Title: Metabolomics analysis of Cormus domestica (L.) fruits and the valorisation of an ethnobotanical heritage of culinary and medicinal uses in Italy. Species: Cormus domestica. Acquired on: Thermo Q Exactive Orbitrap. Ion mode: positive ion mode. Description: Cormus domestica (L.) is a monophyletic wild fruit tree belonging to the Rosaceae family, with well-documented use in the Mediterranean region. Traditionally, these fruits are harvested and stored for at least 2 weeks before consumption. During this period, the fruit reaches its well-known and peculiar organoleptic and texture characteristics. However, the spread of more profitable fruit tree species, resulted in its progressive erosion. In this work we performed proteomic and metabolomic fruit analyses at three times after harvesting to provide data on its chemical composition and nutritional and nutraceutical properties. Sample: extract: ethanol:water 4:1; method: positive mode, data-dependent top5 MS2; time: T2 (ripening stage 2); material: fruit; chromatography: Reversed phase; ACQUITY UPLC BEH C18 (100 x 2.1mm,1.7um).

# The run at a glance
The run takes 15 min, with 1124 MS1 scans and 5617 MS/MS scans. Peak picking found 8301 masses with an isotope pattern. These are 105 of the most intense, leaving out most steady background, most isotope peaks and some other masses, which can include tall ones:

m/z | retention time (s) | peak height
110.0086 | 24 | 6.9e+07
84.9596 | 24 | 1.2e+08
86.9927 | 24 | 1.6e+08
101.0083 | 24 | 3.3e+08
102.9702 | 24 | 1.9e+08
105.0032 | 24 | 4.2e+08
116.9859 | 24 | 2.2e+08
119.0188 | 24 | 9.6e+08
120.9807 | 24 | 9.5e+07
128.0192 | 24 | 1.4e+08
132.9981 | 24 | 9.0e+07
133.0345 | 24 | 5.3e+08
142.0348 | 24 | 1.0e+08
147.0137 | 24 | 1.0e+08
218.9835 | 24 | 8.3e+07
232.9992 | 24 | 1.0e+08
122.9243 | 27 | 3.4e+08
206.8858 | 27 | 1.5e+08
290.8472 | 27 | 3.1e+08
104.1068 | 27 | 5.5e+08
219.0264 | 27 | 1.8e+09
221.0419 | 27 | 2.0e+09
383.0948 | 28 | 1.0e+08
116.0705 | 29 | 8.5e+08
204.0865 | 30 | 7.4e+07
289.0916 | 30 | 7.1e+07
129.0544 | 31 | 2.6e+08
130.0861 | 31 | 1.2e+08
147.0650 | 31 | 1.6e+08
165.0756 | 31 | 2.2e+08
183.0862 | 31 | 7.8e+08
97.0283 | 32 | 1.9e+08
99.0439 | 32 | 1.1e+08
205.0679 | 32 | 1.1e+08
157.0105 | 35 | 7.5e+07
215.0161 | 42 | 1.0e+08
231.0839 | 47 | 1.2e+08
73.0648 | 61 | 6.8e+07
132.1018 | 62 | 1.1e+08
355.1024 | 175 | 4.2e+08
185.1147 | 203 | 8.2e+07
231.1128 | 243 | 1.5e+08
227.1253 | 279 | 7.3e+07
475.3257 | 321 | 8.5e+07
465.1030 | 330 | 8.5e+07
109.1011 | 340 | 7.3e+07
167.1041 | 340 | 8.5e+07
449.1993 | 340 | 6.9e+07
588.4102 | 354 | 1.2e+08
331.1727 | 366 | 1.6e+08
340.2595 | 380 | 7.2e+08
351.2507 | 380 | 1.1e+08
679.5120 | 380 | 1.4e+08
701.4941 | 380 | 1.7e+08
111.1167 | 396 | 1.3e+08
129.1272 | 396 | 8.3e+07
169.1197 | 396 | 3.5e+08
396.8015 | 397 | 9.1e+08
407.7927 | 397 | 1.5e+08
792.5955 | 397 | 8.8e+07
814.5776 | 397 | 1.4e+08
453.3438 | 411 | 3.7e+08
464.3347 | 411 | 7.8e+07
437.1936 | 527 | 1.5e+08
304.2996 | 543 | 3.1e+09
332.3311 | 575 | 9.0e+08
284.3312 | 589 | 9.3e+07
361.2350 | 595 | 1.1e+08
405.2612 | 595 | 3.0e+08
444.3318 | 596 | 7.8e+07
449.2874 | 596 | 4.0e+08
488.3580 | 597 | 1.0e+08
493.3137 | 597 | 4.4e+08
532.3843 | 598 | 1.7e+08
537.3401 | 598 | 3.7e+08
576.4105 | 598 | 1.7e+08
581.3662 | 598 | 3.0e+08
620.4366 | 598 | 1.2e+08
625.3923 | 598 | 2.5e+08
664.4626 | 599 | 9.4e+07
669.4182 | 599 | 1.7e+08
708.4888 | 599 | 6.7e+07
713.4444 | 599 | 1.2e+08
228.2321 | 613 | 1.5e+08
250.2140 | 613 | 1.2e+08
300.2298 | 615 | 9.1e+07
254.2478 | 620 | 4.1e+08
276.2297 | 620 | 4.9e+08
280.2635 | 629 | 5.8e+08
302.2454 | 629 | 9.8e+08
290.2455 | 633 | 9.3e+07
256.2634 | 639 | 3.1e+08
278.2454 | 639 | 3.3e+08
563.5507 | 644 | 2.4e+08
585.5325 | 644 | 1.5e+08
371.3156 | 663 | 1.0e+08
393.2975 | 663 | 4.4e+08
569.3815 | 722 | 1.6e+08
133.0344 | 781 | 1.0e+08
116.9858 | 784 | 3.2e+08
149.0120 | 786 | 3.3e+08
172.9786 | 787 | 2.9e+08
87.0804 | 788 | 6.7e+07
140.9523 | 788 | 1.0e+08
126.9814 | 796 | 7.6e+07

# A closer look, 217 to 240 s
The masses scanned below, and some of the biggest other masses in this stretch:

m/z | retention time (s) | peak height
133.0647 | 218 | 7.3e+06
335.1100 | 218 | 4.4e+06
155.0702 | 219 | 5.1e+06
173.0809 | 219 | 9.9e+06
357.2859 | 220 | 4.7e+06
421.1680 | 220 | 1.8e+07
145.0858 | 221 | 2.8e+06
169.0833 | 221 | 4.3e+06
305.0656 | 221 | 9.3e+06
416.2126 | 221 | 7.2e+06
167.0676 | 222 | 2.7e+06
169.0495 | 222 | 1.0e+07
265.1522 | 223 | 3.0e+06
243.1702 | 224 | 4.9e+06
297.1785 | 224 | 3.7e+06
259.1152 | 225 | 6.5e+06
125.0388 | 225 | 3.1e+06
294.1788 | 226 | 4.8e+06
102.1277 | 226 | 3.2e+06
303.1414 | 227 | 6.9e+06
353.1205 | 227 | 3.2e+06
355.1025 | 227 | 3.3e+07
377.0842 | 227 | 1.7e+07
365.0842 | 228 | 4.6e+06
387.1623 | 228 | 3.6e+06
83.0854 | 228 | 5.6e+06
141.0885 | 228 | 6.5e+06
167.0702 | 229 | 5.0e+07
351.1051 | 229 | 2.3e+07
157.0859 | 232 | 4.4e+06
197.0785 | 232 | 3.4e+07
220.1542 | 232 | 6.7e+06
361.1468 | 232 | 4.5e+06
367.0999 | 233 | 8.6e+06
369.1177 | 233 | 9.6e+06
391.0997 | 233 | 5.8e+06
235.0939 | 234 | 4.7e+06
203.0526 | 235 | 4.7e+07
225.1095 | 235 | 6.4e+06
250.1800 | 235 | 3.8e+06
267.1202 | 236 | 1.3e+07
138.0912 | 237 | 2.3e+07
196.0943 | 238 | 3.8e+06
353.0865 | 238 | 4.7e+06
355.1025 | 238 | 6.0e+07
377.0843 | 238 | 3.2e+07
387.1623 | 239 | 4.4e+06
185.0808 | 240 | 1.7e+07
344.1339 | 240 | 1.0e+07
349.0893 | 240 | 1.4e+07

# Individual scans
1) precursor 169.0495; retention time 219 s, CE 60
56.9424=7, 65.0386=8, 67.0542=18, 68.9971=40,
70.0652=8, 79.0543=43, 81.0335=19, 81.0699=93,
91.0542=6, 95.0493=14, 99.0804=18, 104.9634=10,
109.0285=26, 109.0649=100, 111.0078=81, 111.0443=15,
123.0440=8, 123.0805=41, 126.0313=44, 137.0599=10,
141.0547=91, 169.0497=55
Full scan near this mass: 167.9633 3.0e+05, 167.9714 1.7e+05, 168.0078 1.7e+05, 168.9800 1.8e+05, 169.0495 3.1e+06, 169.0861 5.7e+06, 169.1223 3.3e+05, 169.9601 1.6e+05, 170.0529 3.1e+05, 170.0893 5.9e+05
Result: Precursor loses CO to 141.0547. [M+H]+ of C8H8O4; best candidate, uncertain: 2,6-Dimethoxyquinone, COC1=CC(=O)C=C(OC)C1=O. Likely class: Organooxygen compounds. The spectrum may be mixed.
Candidates for C8H8O4 [M+H]+, with the chance of each: 2,6-Dimethoxyquinone, COC1=CC(=O)C=C(OC)C1=O (65%) | 2,5-Dimethoxy-1,4-benzoquinone, COC1=CC(=O)C(OC)=CC1=O (8%) | 4,5-dimethoxycyclohexa-3,5-diene-1,2-dione, COC1=CC(=O)C(=O)C=C1OC (7%) | 3,5-dimethoxycyclohexa-3,5-diene-1,2-dione, COC1=CC(=O)C(=O)C(OC)=C1 (3%) | something else (17%)

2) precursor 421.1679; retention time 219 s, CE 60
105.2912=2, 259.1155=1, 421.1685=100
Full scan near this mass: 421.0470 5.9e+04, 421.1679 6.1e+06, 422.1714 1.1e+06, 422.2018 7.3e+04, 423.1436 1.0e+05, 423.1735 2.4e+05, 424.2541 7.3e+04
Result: Precursor loses C6H10O5 to 259.1155. Tentative composition C16H30NaO11+. This scan alone may not settle the call.

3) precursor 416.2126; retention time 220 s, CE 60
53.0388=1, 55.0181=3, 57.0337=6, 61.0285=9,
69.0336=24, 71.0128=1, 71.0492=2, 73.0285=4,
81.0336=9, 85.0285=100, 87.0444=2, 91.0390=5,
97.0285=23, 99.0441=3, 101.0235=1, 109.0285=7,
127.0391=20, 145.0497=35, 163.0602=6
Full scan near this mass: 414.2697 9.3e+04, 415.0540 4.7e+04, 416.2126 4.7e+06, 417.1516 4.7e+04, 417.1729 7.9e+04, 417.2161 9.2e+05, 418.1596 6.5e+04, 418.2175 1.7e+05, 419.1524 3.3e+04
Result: Assigned product ions: 145.0497 C6H9O4+, 85.0285 C4H5O2+, 69.0336 C4H5O+. Tentatively CCCCOC1OC(CO)C(OC2OC(CO)C(O)C(O)C2O)C(O)C1O or a related isomer (C16H30O11, [M+NH4]+).
Candidates for C16H30O11 [M+NH4]+, with the chance of each: CCCCOC1OC(CO)C(OC2OC(CO)C(O)C(O)C2O)C(O)C1O (34%) | something else (66%)

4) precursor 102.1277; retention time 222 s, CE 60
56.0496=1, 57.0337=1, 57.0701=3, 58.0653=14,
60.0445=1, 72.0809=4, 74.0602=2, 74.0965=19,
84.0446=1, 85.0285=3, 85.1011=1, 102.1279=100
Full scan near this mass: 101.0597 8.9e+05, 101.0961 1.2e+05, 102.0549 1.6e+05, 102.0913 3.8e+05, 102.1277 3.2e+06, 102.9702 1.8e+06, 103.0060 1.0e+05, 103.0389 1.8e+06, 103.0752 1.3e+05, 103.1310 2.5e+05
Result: Precursor loses C2H4 to 74.0965, C2H7N to 57.0701. [M+H]+ of C6H15N; best candidate, uncertain: Triethylamine, CCN(CC)CC. Likely class: Organonitrogen compounds.
Candidates for C6H15N [M+H]+, with the chance of each: Triethylamine, CCN(CC)CC (61%) | something else (39%)

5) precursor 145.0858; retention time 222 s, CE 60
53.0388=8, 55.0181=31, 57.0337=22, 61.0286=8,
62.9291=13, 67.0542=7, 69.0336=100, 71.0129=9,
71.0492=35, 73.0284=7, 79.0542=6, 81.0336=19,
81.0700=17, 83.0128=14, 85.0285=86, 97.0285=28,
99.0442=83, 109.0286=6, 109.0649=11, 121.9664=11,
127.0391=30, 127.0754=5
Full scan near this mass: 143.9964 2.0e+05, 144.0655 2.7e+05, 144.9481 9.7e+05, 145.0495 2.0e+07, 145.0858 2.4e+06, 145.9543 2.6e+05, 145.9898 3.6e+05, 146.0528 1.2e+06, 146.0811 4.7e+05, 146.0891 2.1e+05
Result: Precursor loses C2H6O to 99.0442. Assigned ions: 99.0442 C5H7O2+, 85.0285 C4H5O2+, 69.0336 C4H5O+. Ion C7H13O3+, likely [M+H]+ of C7H12O3; structure open. The spectrum may be mixed.

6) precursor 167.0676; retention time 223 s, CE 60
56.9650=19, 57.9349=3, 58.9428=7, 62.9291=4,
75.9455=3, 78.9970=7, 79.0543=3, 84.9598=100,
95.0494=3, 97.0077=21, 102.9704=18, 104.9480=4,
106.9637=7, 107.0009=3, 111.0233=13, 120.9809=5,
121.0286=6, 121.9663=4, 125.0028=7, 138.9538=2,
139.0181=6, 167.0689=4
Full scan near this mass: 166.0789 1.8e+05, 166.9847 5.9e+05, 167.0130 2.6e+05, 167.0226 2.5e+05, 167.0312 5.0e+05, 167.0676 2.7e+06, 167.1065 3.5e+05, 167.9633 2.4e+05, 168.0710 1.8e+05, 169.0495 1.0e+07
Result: Comes out with scan 5, and the two masses fit one molecule, C7H12O3, as [M+H]+ there and [M+Na]+ here. So this ion is probably C7H12NaO3+.

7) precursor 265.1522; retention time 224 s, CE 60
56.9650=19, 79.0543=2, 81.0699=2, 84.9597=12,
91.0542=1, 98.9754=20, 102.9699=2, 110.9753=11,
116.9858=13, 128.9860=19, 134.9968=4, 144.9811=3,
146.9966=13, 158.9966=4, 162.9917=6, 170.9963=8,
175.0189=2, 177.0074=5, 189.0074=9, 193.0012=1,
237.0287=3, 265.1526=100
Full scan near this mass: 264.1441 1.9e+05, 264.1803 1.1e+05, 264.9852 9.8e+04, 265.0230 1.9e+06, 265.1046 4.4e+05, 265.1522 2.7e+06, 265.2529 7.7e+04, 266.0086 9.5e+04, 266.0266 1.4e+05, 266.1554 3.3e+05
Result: Ion formula C12H22N2NaO3+; adduct and structure open. Another ion of the same compound would help confirm this. Some main peaks are unassigned, so the spectrum may be mixed.

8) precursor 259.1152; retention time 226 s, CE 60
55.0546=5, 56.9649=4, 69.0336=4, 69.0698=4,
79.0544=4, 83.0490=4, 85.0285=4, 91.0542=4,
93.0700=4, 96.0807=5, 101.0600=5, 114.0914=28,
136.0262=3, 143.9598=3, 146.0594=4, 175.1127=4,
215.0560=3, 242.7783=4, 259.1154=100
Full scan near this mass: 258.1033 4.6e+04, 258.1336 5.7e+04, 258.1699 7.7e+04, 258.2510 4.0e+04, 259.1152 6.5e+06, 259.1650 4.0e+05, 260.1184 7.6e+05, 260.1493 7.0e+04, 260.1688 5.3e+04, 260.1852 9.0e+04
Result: Low-mass fragments fit 114.0914 C6H12NO+, 101.0600 C5H9O2+, 96.0807 C6H10N+, 69.0698 C5H9+, 55.0546 C4H7+.

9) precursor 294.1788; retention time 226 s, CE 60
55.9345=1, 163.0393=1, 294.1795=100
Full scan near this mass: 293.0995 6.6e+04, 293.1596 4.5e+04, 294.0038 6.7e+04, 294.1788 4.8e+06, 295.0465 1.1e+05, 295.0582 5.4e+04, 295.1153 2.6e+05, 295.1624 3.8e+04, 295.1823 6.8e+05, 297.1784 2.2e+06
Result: Ion formula C13H25N3NaO3+; adduct and structure open. Another ion of the same compound would help confirm this.

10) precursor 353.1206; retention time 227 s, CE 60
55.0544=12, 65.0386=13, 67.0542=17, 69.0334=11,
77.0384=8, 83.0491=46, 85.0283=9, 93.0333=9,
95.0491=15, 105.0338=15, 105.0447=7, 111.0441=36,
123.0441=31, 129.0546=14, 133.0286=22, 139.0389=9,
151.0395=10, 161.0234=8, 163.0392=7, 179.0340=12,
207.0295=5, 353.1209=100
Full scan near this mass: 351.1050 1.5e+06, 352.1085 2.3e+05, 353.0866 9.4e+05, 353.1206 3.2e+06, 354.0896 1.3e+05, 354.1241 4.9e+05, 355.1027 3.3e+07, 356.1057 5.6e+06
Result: Low-mass fragments fit 123.0441 C7H7O2+, 111.0441 C6H7O2+, 95.0491 C6H7O+, 83.0491 C5H7O+, 67.0542 C5H7+. Ranked ion formulas (unconfirmed): C21H21O3S+ 0.42; C13H17N6O6+ 0.33; C15H22NaO8+ 0.17.

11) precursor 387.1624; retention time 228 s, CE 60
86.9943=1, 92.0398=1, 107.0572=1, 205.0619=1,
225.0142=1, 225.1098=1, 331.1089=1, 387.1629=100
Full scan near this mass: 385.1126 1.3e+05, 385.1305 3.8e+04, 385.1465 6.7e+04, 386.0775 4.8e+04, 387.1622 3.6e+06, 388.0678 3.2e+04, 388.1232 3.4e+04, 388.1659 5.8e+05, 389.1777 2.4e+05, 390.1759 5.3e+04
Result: Precursor loses C6H10O5 to 225.1098. Tentative composition C16H28NaO9+. This scan alone may not settle the call.

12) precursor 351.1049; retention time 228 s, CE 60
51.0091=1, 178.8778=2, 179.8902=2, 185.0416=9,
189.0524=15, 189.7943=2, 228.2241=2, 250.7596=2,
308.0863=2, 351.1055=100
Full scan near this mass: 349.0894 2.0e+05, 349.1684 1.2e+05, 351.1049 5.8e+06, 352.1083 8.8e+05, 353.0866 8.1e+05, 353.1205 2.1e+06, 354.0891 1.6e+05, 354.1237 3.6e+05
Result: Precursor loses C6H10O5 to 189.0524. Tentative composition C15H20NaO8+.
Candidates for C15H20O8 [M+Na]+, with the chance of each: Paeonoside, COc1ccc(C(C)=O)c(OC2OC(CO)C(O)C(O)C2O)c1 (11%) | something else (89%)

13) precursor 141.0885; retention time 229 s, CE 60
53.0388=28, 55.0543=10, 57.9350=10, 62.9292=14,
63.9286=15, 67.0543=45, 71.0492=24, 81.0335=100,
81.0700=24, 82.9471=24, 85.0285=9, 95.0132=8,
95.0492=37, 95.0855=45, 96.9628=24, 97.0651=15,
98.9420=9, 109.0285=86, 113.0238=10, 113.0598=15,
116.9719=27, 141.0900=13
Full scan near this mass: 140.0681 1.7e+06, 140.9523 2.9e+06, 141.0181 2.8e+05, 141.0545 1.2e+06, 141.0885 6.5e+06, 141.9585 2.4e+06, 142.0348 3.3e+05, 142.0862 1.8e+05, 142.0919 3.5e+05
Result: Tentative composition C8H13O2+.

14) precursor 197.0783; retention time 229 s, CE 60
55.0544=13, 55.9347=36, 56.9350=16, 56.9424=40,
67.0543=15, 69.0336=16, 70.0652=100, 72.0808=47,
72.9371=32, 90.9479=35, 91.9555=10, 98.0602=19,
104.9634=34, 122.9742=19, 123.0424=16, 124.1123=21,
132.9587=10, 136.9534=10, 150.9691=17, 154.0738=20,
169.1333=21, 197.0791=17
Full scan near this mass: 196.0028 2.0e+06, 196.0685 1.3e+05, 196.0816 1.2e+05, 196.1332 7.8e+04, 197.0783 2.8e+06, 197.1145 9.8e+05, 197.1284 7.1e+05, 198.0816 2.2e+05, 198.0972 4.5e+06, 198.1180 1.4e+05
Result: Precursor loses HNCO to 154.0738. Low-mass fragments fit 69.0336 C4H5O+, 67.0543 C5H7+, 55.0544 C4H7+.

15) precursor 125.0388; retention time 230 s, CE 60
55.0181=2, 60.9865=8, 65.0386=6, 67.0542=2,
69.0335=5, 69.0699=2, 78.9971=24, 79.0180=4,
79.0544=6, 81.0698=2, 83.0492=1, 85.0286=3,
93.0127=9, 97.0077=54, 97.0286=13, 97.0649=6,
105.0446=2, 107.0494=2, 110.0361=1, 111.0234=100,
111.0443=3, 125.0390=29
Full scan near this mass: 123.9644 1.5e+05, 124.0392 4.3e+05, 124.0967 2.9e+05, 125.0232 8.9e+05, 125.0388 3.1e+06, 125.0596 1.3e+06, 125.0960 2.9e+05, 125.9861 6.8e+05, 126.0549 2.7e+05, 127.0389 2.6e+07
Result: Likely aluminium adduct ion: AlC2H10O4+.

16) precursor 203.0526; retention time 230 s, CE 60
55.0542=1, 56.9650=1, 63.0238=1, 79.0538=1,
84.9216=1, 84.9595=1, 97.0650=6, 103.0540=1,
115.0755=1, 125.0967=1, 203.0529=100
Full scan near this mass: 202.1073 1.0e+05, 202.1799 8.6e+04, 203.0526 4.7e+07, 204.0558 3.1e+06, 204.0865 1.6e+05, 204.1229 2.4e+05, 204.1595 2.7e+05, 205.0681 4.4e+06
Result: Ion formula C6H12NaO6+; adduct and structure open. This scan alone may not settle the call.

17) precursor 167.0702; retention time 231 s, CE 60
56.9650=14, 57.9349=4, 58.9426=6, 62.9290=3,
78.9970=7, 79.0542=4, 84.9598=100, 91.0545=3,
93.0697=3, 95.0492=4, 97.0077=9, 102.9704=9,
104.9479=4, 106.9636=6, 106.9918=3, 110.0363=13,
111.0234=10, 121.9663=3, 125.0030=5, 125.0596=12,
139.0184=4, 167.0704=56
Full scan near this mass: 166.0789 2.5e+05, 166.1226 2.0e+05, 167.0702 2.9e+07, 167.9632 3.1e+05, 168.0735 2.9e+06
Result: Precursor loses C2H2O to 125.0596. Tentative composition C9H11O3+. Possibly formed in the source. Some main peaks are unassigned, so the spectrum may be mixed.

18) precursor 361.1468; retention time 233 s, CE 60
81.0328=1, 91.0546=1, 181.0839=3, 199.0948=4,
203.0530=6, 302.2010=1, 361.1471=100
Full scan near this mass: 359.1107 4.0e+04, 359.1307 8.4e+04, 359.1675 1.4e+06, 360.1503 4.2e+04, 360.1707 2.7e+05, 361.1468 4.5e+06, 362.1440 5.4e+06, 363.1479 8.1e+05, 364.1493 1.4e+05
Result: Precursor loses C6H10O5 to 199.0948, C6H12O6 to 181.0839. Ion C14H26NaO9+, likely [M+Na]+ of C14H26O9; structure open.

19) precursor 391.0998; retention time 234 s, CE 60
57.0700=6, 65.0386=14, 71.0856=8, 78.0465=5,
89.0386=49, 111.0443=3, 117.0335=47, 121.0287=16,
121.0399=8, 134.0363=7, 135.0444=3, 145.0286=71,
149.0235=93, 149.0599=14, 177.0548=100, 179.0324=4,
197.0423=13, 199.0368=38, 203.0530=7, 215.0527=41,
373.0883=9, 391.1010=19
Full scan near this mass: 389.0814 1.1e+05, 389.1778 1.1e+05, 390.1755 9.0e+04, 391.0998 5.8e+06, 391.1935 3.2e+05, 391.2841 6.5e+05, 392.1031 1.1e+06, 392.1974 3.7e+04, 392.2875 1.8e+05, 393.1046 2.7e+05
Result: Fragments: 177.0548 C10H9O3+, 149.0235 C8H5O3+, 145.0286 C9H5O2+, 89.0386 C7H5+. [M+Na]+ of C17H20O9; best candidate, uncertain: 3-O-Feruloylquinic acid, COc1cc(C=CC(=O)OC2CC(O)(C(=O)O)CC(O)C2O)ccc1O.
Candidates for C17H20O9 [M+Na]+, with the chance of each: 3-O-Feruloylquinic acid, COc1cc(C=CC(=O)OC2CC(O)(C(=O)O)CC(O)C2O)ccc1O (67%) | 4-Feruloylquinic acid, COc1cc(C=CC(=O)OC2C(O)CC(O)(C(=O)O)CC2O)ccc1O (12%) | COc1ccc(C=CC(=O)OC2C(O)CC(O)(C(=O)O)CC2O)cc1O (3%) | something else (18%)

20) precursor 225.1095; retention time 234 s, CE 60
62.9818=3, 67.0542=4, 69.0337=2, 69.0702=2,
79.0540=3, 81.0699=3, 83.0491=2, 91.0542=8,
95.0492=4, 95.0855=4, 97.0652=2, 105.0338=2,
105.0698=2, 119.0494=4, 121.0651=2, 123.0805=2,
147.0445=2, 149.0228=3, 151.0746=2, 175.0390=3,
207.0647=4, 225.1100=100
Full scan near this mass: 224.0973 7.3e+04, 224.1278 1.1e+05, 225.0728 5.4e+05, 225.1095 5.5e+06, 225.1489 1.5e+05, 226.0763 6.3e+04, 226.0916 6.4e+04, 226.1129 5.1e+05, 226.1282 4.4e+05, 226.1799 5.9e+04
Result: Ion C10H18NaO4+, likely [M+Na]+ of C10H18O4; structure open. This scan alone may not settle the call.
Candidates for C10H18O4 [M+Na]+, with the chance of each: Sebacic acid, O=C(O)CCCCCCCCC(=O)O (21%) | something else (79%)

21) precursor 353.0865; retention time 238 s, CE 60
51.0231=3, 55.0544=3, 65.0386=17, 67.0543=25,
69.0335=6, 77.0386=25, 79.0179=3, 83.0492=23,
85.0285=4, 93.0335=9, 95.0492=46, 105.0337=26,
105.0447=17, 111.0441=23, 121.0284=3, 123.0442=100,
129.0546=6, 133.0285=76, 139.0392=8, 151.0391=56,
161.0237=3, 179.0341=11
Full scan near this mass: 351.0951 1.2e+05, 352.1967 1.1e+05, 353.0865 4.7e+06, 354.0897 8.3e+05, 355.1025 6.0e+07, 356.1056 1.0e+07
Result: Tentatively Chlorogenoquinone (Not validated), O=C(C=CC1=CC(=O)C(=O)C=C1)OC1CC(O)(C(=O)O)CC(O)C1O or a related isomer (C16H16O9, [M+H]+).
Candidates for C16H16O9 [M+H]+, with the chance of each: Chlorogenoquinone (Not validated), O=C(C=CC1=CC(=O)C(=O)C=C1)OC1CC(O)(C(=O)O)CC(O)C1O (19%) | something else (81%)

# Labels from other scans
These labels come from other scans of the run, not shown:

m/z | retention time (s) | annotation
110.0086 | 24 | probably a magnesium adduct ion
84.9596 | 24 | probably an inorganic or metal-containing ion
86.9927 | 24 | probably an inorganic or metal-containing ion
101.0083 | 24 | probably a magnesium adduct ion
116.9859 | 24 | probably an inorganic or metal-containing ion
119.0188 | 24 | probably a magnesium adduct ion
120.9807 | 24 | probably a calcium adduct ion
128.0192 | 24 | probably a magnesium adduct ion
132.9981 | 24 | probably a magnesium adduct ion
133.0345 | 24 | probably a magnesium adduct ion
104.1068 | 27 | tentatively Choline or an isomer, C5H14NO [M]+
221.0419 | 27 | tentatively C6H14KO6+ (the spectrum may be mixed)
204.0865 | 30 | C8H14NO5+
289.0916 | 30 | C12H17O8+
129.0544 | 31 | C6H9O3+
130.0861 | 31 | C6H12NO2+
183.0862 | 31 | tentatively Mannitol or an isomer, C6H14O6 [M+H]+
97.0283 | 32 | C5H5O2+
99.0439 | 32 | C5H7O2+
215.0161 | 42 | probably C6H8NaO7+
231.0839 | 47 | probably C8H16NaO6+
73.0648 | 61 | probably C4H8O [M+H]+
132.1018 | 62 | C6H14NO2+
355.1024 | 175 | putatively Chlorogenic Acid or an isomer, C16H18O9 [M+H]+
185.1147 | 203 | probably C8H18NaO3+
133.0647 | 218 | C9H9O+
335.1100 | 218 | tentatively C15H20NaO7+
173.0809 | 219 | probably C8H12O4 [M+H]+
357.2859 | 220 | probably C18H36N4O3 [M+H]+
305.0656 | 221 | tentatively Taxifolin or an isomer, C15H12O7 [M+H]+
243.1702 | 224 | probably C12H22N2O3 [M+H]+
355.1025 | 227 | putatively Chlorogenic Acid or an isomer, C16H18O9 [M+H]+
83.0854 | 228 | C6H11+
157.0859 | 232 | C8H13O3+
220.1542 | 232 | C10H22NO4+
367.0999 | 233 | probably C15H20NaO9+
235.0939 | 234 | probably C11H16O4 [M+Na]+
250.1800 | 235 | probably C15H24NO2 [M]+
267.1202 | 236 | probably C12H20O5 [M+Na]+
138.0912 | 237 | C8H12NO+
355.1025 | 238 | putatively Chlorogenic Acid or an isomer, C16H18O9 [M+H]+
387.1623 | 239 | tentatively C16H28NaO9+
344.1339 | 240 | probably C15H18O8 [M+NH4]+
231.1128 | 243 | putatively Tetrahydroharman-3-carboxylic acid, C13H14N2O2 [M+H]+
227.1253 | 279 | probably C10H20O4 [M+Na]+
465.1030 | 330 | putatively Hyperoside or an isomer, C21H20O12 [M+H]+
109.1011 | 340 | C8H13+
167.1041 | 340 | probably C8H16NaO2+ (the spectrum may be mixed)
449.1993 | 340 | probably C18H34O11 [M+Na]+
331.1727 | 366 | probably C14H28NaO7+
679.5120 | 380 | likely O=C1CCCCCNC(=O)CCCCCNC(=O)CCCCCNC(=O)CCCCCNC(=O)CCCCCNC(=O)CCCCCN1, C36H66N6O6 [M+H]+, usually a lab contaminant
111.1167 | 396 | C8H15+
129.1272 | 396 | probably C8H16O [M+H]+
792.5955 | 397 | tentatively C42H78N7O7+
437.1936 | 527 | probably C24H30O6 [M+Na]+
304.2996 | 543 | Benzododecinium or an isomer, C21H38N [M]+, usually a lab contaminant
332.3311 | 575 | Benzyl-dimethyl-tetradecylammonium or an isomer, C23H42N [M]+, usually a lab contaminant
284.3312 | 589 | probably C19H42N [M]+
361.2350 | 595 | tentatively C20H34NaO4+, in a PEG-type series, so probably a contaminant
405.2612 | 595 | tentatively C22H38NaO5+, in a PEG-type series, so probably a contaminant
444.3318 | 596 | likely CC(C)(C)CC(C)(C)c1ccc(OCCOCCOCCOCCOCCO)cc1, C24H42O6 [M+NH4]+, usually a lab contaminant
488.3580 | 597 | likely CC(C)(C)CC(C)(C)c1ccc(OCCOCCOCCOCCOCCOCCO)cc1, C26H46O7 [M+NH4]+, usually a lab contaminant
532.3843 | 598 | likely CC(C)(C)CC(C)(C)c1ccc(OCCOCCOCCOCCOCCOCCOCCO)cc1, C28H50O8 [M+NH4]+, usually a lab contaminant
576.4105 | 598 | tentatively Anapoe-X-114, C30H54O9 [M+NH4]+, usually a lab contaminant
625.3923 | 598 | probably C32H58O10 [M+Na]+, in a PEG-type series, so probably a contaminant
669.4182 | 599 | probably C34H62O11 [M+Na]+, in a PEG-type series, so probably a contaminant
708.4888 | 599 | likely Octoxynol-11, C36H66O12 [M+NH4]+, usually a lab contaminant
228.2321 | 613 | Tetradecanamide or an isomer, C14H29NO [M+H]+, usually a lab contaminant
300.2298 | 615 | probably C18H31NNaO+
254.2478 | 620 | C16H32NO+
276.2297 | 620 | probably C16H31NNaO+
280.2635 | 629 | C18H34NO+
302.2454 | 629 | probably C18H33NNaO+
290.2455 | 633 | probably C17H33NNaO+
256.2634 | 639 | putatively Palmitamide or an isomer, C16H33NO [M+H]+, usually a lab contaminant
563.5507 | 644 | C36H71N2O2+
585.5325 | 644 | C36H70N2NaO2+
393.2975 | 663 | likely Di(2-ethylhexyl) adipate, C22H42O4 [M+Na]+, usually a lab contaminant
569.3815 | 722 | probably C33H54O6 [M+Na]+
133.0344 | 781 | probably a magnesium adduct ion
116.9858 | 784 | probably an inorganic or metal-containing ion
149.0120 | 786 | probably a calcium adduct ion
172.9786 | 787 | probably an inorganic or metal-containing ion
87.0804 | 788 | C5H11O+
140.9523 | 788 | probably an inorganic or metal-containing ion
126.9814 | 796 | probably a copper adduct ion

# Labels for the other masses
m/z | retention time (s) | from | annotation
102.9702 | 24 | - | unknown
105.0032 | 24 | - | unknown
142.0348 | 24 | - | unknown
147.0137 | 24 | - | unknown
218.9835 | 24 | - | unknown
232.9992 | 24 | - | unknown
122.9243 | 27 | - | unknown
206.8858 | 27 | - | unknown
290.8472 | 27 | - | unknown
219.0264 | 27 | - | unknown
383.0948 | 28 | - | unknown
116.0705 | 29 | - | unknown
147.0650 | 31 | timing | probably [M+H-2H2O]+ of the molecule that gives 183.0862 (tentatively Mannitol or an isomer)
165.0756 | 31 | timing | probably [M+H-H2O]+ of the molecule that gives 183.0862 (tentatively Mannitol or an isomer)
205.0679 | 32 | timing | probably [M+Na]+ of the molecule that gives 183.0862 (tentatively Mannitol or an isomer)
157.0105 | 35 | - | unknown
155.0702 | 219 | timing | probably [M+H-H2O]+ of the molecule that gives 173.0809 (C8H12O4)
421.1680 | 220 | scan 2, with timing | probably [M+Na]+ of the molecule that gives 416.2126 (tentatively CCCCOC1OC(CO)C(OC2OC(CO)C(O)C(O)C2O)C(O)C1O or an isomer)
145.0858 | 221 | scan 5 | probably C7H12O3 [M+H]+ (the spectrum may be mixed)
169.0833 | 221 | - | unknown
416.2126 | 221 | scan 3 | tentatively CCCCOC1OC(CO)C(OC2OC(CO)C(O)C(O)C2O)C(O)C1O or an isomer, C16H30O11 [M+NH4]+
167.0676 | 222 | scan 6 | probably C7H12NaO3+ (the spectrum may be mixed)
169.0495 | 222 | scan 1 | tentatively 2,6-Dimethoxyquinone, C8H8O4 [M+H]+ (the spectrum may be mixed)
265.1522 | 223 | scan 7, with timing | probably [M+Na]+ of the molecule that gives 243.1702 (C12H22N2O3)
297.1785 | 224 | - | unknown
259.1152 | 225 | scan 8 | unknown
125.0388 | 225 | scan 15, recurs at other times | probably an aluminium adduct ion (perhaps background, or a peak's tail)
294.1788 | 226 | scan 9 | probably C13H25N3NaO3+
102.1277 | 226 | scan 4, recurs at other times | tentatively Triethylamine, C6H15N [M+H]+, usually a lab contaminant (perhaps background, or a peak's tail)
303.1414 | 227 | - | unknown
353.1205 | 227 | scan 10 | unknown
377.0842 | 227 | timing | probably [M+Na]+ of the molecule that gives 355.1025 (putatively Chlorogenic Acid or an isomer)
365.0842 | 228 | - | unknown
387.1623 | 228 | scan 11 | tentatively C16H28NaO9+
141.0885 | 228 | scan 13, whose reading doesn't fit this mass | unknown
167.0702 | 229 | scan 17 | tentatively C9H11O3+ (the spectrum may be mixed)
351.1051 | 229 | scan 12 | tentatively C15H20NaO8+
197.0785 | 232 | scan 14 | unknown
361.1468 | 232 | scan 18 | probably C14H26O9 [M+Na]+
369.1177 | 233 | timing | probably [M+H]+ of the molecule that gives 391.0997 (tentatively 3-O-Feruloylquinic acid)
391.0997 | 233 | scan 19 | tentatively 3-O-Feruloylquinic acid, C17H20O9 [M+Na]+
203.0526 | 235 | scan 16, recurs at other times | probably C6H12NaO6+ (perhaps background, or a peak's tail)
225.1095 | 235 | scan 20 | probably C10H18O4 [M+Na]+
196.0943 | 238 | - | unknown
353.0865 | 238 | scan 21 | tentatively Chlorogenoquinone (Not validated) or an isomer, C16H16O9 [M+H]+
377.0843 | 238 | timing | probably [M+Na]+ of the molecule that gives 355.1025 (putatively Chlorogenic Acid or an isomer)
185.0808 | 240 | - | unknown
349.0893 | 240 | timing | probably [M+Na]+ of the molecule that gives 344.1339 (C15H18O8)
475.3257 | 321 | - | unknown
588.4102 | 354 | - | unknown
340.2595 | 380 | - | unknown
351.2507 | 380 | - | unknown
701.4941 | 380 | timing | probably [M+Na]+ of the molecule that gives 679.5120 (C36H66N6O6), usually a lab contaminant
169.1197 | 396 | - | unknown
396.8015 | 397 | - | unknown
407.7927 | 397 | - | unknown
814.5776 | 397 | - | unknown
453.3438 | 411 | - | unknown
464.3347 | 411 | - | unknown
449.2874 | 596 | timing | probably [M+Na]+ of the molecule that gives 444.3318 (likely CC(C)(C)CC(C)(C)c1ccc(OCCOCCOCCOCCOCCO)cc1), usually a lab contaminant
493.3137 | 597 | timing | probably [M+Na]+ of the molecule that gives 488.3580 (C26H46O7), usually a lab contaminant
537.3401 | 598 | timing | probably [M+Na]+ of the molecule that gives 532.3843 (C28H50O8), usually a lab contaminant
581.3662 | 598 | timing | probably [M+Na]+ of the molecule that gives 576.4105 (tentatively Anapoe-X-114), usually a lab contaminant
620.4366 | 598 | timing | probably [M+NH4]+ of the molecule that gives 625.3923 (C32H58O10), in a PEG-type series, so probably a contaminant
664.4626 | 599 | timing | probably [M+NH4]+ of the molecule that gives 669.4182 (C34H62O11), in a PEG-type series, so probably a contaminant
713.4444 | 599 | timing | probably [M+Na]+ of the molecule that gives 708.4888 (likely Octoxynol-11), usually a lab contaminant
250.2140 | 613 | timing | probably [M+Na]+ of the molecule that gives 228.2321 (Tetradecanamide or an isomer), usually a lab contaminant
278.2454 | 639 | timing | probably [M+Na]+ of the molecule that gives 256.2634 (putatively Palmitamide or an isomer), usually a lab contaminant
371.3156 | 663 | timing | probably [M+H]+ of the molecule that gives 393.2975 (likely Di(2-ethylhexyl) adipate), usually a lab contaminant

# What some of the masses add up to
- At 31 s, 4 masses probably come from one molecule, tentatively Mannitol or an isomer (C6H14O6): 183.0862 [M+H]+, 205.0679 [M+Na]+, 165.0756 [M+H-H2O]+ and 147.0650 [M+H-2H2O]+.
- At 219 s, 2 masses probably come from one molecule, C8H12O4: 173.0809 [M+H]+ and 155.0702 [M+H-H2O]+.
- At 221 s, 2 masses probably come from one molecule, tentatively CCCCOC1OC(CO)C(OC2OC(CO)C(O)C(O)C2O)C(O)C1O or an isomer (C16H30O11): 416.2126 [M+NH4]+ and 421.1680 [M+Na]+.
- At 224 s, 2 masses probably come from one molecule, C12H22N2O3: 243.1702 [M+H]+ and 265.1522 [M+Na]+.
- At 227 s, 2 masses probably come from one molecule, putatively Chlorogenic Acid or an isomer (C16H18O9): 355.1025 [M+H]+ and 377.0842 [M+Na]+.
- At 233 s, 2 masses probably come from one molecule, tentatively 3-O-Feruloylquinic acid (C17H20O9): 391.0997 [M+Na]+ and 369.1177 [M+H]+.
- At 238 s, 2 masses probably come from one molecule, putatively Chlorogenic Acid or an isomer (C16H18O9): 355.1025 [M+H]+ and 377.0843 [M+Na]+.
- At 240 s, 2 masses probably come from one molecule, C15H18O8: 344.1339 [M+NH4]+ and 349.0893 [M+Na]+.
- At 380 s, 2 masses probably come from one molecule, likely O=C1CCCCCNC(=O)CCCCCNC(=O)CCCCCNC(=O)CCCCCNC(=O)CCCCCNC(=O)CCCCCN1 (C36H66N6O6), usually a lab contaminant: 679.5120 [M+H]+ and 701.4941 [M+Na]+.
- At 596 s, 2 masses probably come from one molecule, likely CC(C)(C)CC(C)(C)c1ccc(OCCOCCOCCOCCOCCO)cc1 (C24H42O6), usually a lab contaminant: 444.3318 [M+NH4]+ and 449.2874 [M+Na]+.
- At 597 s, 2 masses probably come from one molecule, likely CC(C)(C)CC(C)(C)c1ccc(OCCOCCOCCOCCOCCOCCO)cc1 (C26H46O7), usually a lab contaminant: 488.3580 [M+NH4]+ and 493.3137 [M+Na]+.
- At 598 s, 2 masses probably come from one molecule, likely CC(C)(C)CC(C)(C)c1ccc(OCCOCCOCCOCCOCCOCCOCCO)cc1 (C28H50O8), usually a lab contaminant: 532.3843 [M+NH4]+ and 537.3401 [M+Na]+.
- At 598 s, 2 masses probably come from one molecule, tentatively Anapoe-X-114 (C30H54O9), usually a lab contaminant: 576.4105 [M+NH4]+ and 581.3662 [M+Na]+.
- At 598 s, 2 masses probably come from one molecule, C32H58O10, in a PEG-type series, so probably a contaminant: 625.3923 [M+Na]+ and 620.4366 [M+NH4]+.
- At 599 s, 2 masses probably come from one molecule, likely Octoxynol-11 (C36H66O12), usually a lab contaminant: 708.4888 [M+NH4]+ and 713.4444 [M+Na]+.
- At 599 s, 2 masses probably come from one molecule, C34H62O11, in a PEG-type series, so probably a contaminant: 669.4182 [M+Na]+ and 664.4626 [M+NH4]+.
- At 613 s, 2 masses probably come from one molecule, Tetradecanamide or an isomer (C14H29NO), usually a lab contaminant: 228.2321 [M+H]+ and 250.2140 [M+Na]+.
- At 639 s, 2 masses probably come from one molecule, putatively Palmitamide or an isomer (C16H33NO), usually a lab contaminant: 256.2634 [M+H]+ and 278.2454 [M+Na]+.
- At 663 s, 2 masses probably come from one molecule, likely Di(2-ethylhexyl) adipate (C22H42O4), usually a lab contaminant: 393.2975 [M+Na]+ and 371.3156 [M+H]+.